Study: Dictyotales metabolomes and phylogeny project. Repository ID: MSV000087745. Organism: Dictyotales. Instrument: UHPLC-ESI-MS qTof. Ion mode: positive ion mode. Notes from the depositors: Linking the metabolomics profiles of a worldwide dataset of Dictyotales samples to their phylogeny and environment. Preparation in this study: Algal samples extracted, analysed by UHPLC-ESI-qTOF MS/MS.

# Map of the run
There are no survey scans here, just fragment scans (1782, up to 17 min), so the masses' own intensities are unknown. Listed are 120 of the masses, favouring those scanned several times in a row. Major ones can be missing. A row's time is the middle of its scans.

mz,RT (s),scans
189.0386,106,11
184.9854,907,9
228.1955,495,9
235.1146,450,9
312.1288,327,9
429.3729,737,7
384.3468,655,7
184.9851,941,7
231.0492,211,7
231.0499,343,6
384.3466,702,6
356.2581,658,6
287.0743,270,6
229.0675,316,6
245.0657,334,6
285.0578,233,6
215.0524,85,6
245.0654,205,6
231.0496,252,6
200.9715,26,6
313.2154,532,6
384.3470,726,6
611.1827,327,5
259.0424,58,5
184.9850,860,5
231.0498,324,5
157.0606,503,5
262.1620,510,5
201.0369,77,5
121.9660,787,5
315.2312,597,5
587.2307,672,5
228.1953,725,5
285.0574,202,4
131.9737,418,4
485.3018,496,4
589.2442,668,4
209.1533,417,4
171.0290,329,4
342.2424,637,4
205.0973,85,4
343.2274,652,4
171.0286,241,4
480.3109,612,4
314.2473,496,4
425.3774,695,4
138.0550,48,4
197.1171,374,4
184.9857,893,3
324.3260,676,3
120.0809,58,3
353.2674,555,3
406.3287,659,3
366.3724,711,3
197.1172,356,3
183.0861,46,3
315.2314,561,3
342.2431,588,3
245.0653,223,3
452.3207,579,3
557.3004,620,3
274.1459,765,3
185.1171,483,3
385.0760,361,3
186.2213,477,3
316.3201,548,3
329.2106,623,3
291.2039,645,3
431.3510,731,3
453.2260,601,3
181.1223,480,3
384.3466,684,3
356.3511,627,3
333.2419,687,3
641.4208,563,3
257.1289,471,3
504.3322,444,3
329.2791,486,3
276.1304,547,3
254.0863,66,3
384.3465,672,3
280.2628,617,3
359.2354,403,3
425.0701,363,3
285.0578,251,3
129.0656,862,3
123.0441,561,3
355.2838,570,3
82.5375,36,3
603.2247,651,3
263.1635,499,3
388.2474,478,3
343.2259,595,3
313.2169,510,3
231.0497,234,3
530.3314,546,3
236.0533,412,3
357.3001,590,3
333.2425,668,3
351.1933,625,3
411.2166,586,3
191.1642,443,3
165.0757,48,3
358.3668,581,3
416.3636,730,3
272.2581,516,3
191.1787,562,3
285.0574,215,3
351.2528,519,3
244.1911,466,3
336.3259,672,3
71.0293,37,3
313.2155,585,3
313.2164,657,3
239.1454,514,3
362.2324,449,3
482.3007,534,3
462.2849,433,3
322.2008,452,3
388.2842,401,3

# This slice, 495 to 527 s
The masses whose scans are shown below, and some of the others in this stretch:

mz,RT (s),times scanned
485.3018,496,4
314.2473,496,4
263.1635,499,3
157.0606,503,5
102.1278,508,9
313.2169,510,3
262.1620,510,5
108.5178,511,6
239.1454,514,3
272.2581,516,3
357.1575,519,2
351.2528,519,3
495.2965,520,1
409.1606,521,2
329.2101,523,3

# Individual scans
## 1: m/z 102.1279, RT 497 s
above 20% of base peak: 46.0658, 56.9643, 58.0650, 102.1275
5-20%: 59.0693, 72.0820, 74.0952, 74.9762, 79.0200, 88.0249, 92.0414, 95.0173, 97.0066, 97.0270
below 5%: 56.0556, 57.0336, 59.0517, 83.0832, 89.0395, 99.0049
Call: Ion formula C6H16N+; adduct and structure open. A better scan would help confirm this.

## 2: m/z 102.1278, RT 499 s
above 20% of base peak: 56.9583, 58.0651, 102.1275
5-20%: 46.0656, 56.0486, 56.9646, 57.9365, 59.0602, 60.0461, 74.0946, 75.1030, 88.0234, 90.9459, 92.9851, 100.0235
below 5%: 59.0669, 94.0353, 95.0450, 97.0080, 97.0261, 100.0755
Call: Likely formula C6H15N ([M+H]+, ion C6H16N+).

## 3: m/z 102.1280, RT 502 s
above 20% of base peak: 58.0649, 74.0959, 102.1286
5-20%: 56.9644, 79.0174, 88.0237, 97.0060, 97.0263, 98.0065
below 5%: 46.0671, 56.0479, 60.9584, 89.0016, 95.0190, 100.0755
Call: [M+H]+ of C6H15N; best candidate, uncertain: Triethylamine, CCN(CC)CC.

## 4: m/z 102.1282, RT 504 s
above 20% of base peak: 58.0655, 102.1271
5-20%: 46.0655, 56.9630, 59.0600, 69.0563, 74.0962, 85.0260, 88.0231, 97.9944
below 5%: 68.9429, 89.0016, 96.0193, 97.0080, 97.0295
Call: [M+H]+ of C6H15N; best candidate, uncertain: Triethylamine, CCN(CC)CC.

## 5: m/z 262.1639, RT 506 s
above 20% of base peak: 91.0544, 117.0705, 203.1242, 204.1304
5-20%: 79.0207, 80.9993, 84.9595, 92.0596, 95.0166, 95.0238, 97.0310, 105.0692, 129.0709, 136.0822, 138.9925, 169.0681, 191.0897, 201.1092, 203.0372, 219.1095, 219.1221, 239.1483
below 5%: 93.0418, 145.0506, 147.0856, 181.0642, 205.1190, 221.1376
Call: Small ions: 117.0705 C9H9+, 95.0238 C4H3N2O+, 91.0544 C7H7+. No confident formula. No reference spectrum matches.

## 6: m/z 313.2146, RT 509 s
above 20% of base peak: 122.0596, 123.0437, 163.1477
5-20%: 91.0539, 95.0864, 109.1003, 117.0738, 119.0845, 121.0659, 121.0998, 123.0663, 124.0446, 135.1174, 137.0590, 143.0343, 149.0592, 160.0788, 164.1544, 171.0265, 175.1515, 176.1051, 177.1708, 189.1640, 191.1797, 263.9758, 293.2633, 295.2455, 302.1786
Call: Likely formula C21H28O2 ([M+H]+, ion C21H29O2+).
Peak formulas, by exact mass:
- m/z 191.1797 C14H23+
- m/z 189.1640 C14H21+
- m/z 163.1477 C12H19+
- m/z 149.0592 C9H9O2+
- m/z 137.0590 C8H9O2+
- m/z 135.1174 C10H15+
- m/z 123.0437 C7H7O2+
- m/z 119.0845 C9H11+
- m/z 109.1003 C8H13+
- m/z 95.0864 C7H11+
- m/z 91.0539 C7H7+

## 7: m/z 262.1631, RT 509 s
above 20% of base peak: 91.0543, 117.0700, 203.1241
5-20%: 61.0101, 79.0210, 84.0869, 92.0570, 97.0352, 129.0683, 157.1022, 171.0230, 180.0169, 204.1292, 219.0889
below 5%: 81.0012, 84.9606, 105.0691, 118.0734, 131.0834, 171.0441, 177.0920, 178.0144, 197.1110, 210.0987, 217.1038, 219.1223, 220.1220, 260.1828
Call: Small ions: 117.0700 C9H9+, 91.0543 C7H7+. No confident formula. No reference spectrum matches.

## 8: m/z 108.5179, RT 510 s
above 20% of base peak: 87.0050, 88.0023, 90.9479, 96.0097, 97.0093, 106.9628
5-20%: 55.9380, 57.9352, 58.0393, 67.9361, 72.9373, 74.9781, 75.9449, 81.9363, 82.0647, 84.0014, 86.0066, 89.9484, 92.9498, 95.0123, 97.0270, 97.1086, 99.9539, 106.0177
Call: No confident formula. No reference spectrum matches.

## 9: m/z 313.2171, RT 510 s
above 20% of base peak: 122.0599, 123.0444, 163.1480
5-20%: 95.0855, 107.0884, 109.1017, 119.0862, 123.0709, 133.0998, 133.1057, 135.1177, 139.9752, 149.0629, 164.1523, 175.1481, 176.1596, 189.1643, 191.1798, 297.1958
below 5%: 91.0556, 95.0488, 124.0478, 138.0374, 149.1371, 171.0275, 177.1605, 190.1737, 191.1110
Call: Likely formula C21H28O2 ([M+H]+, ion C21H29O2+).
Peak formulas, by exact mass:
- m/z 191.1798 C14H23+
- m/z 189.1643 C14H21+
- m/z 175.1481 C13H19+
- m/z 163.1480 C12H19+
- m/z 135.1177 C10H15+
- m/z 123.0444 C7H7O2+
- m/z 119.0862 C9H11+
- m/z 109.1017 C8H13+
- m/z 95.0855 C7H11+
- m/z 95.0488 C6H7O+

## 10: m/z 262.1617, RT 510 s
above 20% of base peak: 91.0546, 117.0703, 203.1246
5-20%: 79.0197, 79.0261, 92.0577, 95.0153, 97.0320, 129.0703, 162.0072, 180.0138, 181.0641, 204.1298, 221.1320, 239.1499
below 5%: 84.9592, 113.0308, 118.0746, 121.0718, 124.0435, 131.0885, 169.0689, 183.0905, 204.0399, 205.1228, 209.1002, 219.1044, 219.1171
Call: Small ions: 129.0703 C10H9+, 117.0703 C9H9+, 91.0546 C7H7+. No confident formula. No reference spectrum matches.

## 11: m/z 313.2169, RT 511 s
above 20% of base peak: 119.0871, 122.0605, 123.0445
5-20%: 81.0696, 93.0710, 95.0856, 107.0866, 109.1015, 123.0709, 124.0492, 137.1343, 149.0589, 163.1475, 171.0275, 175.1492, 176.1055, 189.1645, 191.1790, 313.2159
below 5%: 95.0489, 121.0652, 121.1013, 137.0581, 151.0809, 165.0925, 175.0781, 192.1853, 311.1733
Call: Likely formula C21H28O2 ([M+H]+, ion C21H29O2+).
Peak formulas, by exact mass:
- m/z 313.2159 C21H29O2+ precursor
- m/z 191.1790 C14H23+
- m/z 189.1645 C14H21+
- m/z 163.1475 C12H19+
- m/z 149.0589 C9H9O2+
- m/z 123.0445 C7H7O2+
- m/z 121.1013 C9H13+
- m/z 121.0652 C8H9O+
- m/z 109.1015 C8H13+
- m/z 95.0856 C7H11+
- m/z 95.0489 C6H7O+
- m/z 81.0696 C6H9+

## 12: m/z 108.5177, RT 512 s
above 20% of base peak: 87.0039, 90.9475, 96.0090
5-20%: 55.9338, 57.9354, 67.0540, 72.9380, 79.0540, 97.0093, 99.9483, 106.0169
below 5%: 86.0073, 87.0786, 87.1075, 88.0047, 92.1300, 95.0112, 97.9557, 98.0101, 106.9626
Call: No confident formula. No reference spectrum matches.

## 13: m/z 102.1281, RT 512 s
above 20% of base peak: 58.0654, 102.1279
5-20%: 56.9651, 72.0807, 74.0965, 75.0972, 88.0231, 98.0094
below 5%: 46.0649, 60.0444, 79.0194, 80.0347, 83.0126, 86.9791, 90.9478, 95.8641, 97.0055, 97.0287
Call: [M+H]+ of C6H15N; best candidate, uncertain: Triethylamine, CCN(CC)CC.

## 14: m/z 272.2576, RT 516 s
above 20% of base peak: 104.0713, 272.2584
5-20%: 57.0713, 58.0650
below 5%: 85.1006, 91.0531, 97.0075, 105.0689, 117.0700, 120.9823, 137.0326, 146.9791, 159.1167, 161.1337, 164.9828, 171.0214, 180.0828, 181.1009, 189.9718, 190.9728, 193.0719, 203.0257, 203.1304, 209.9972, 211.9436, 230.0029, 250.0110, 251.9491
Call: Ion formula C16H34NO2+; adduct and structure open.
Possible structures (probability):
- 2-(Dodecyldimethylammonio)acetate, CCCCCCCCCCCC[N+](C)(C)CC(=O)[O-] as [M+H]+, p=24%
- Dodecyl methacrylate, C=C(C)C(=O)OCCCCCCCCCCCC as [M+NH4]+, p=9%
- dodecyl 2-(dimethylamino)acetate, CCCCCCCCCCCCOC(=O)CN(C)C as [M+H]+, p=5%
- not listed, p=62%
Peak formulas, by exact mass:
- m/z 272.2584 C16H34NO2+ precursor
- m/z 105.0689 C8H9+
- m/z 104.0713 C4H10NO2+
- m/z 85.1006 C6H13+
- m/z 58.0650 C3H8N+

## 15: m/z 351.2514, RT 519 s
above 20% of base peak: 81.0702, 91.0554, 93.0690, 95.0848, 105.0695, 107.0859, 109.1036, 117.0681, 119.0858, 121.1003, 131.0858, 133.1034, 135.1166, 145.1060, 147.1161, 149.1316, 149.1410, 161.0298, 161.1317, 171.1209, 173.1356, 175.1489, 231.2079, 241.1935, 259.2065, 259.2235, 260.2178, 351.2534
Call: Likely formula C21H34O4 ([M+H]+, ion C21H35O4+).
Peak formulas, by exact mass:
- m/z 351.2534 C21H35O4+ precursor
- m/z 259.2065 C18H27O+
- m/z 175.1489 C13H19+
- m/z 161.1317 C12H17+
- m/z 149.1316 C11H17+
- m/z 147.1161 C11H15+
- m/z 135.1166 C10H15+
- m/z 131.0858 C10H11+
- m/z 121.1003 C9H13+
- m/z 119.0858 C9H11+
- m/z 107.0859 C8H11+
- m/z 105.0695 C8H9+
- m/z 95.0848 C7H11+
- m/z 93.0690 C7H9+
- m/z 81.0702 C6H9+

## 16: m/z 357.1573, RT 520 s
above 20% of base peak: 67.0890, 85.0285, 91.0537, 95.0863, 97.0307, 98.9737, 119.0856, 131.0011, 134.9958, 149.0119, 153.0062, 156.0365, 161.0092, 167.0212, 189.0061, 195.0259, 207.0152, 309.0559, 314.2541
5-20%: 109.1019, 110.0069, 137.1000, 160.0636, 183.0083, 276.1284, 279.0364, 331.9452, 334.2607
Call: Best ion formula, uncertain: C17H26ClN2O4+.

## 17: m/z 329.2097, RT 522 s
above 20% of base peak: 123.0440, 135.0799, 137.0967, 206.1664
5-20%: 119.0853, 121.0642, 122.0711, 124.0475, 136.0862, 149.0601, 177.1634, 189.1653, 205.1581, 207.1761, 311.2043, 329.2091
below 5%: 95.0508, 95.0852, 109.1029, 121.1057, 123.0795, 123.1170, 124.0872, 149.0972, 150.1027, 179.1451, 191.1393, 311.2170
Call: Likely formula C21H28O3 ([M+H]+, ion C21H29O3+).
Possible structures for C21H28O3 [M+H]+ (probability):
- CC1=C(Cc2cc(O)ccc2O)C2(C)CCCC(C)(C)C2CC1=O, p=26%
- not listed, p=74%
Peak formulas, by exact mass:
- m/z 329.2091 C21H29O3+ precursor
- m/z 206.1664 C14H22O+•
- m/z 205.1581 C14H21O+
- m/z 177.1634 C13H21+
- m/z 149.0601 C9H9O2+
- m/z 137.0967 C9H13O+
- m/z 135.0799 C9H11O+
- m/z 123.0440 C7H7O2+
- m/z 121.0642 C8H9O+
- m/z 119.0853 C9H11+

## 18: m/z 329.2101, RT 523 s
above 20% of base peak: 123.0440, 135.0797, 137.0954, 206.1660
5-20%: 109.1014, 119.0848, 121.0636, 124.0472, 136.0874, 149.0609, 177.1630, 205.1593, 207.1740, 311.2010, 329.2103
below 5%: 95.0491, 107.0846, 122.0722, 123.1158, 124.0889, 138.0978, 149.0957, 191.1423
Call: Ion formula C21H29O3+; adduct and structure open.
Peak formulas, by exact mass:
- m/z 329.2103 C21H29O3+ precursor
- m/z 311.2010 C21H27O2+
- m/z 207.1740 C14H23O+
- m/z 206.1660 C14H22O+•
- m/z 205.1593 C14H21O+
- m/z 177.1630 C13H21+
- m/z 137.0954 C9H13O+
- m/z 135.0797 C9H11O+
- m/z 123.0440 C7H7O2+
- m/z 119.0848 C9H11+
- m/z 109.1014 C8H13+

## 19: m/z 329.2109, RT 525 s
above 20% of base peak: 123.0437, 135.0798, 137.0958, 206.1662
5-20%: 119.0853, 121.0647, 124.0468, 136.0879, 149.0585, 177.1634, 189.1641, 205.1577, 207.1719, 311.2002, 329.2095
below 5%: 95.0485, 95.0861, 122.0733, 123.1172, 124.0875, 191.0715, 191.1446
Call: Ion formula C21H29O3+; adduct and structure open.
Peak formulas, by exact mass:
- m/z 329.2095 C21H29O3+ precursor
- m/z 311.2002 C21H27O2+
- m/z 206.1662 C14H22O+•
- m/z 205.1577 C14H21O+
- m/z 189.1641 C14H21+
- m/z 177.1634 C13H21+
- m/z 137.0958 C9H13O+
- m/z 135.0798 C9H11O+
- m/z 123.0437 C7H7O2+
- m/z 121.0647 C8H9O+
- m/z 119.0853 C9H11+

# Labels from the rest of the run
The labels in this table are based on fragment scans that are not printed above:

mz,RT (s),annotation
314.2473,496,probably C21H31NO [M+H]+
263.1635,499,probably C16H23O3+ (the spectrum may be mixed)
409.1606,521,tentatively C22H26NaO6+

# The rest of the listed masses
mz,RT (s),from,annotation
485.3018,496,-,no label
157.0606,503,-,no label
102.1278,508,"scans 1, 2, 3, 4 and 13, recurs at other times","tentatively Triethylamine, C6H15N [M+H]+, usually a lab contaminant (perhaps background, or a peak's tail)"
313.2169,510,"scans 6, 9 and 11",probably C21H28O2 [M+H]+
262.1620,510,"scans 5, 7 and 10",no label
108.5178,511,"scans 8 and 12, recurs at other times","no label (perhaps background, or a peak's tail)"
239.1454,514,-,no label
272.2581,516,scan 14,C16H34NO2+
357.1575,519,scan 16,tentatively C17H26ClN2O4+
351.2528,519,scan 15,probably C21H34O4 [M+H]+
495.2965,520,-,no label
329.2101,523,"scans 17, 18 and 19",probably C21H28O3 [M+H]+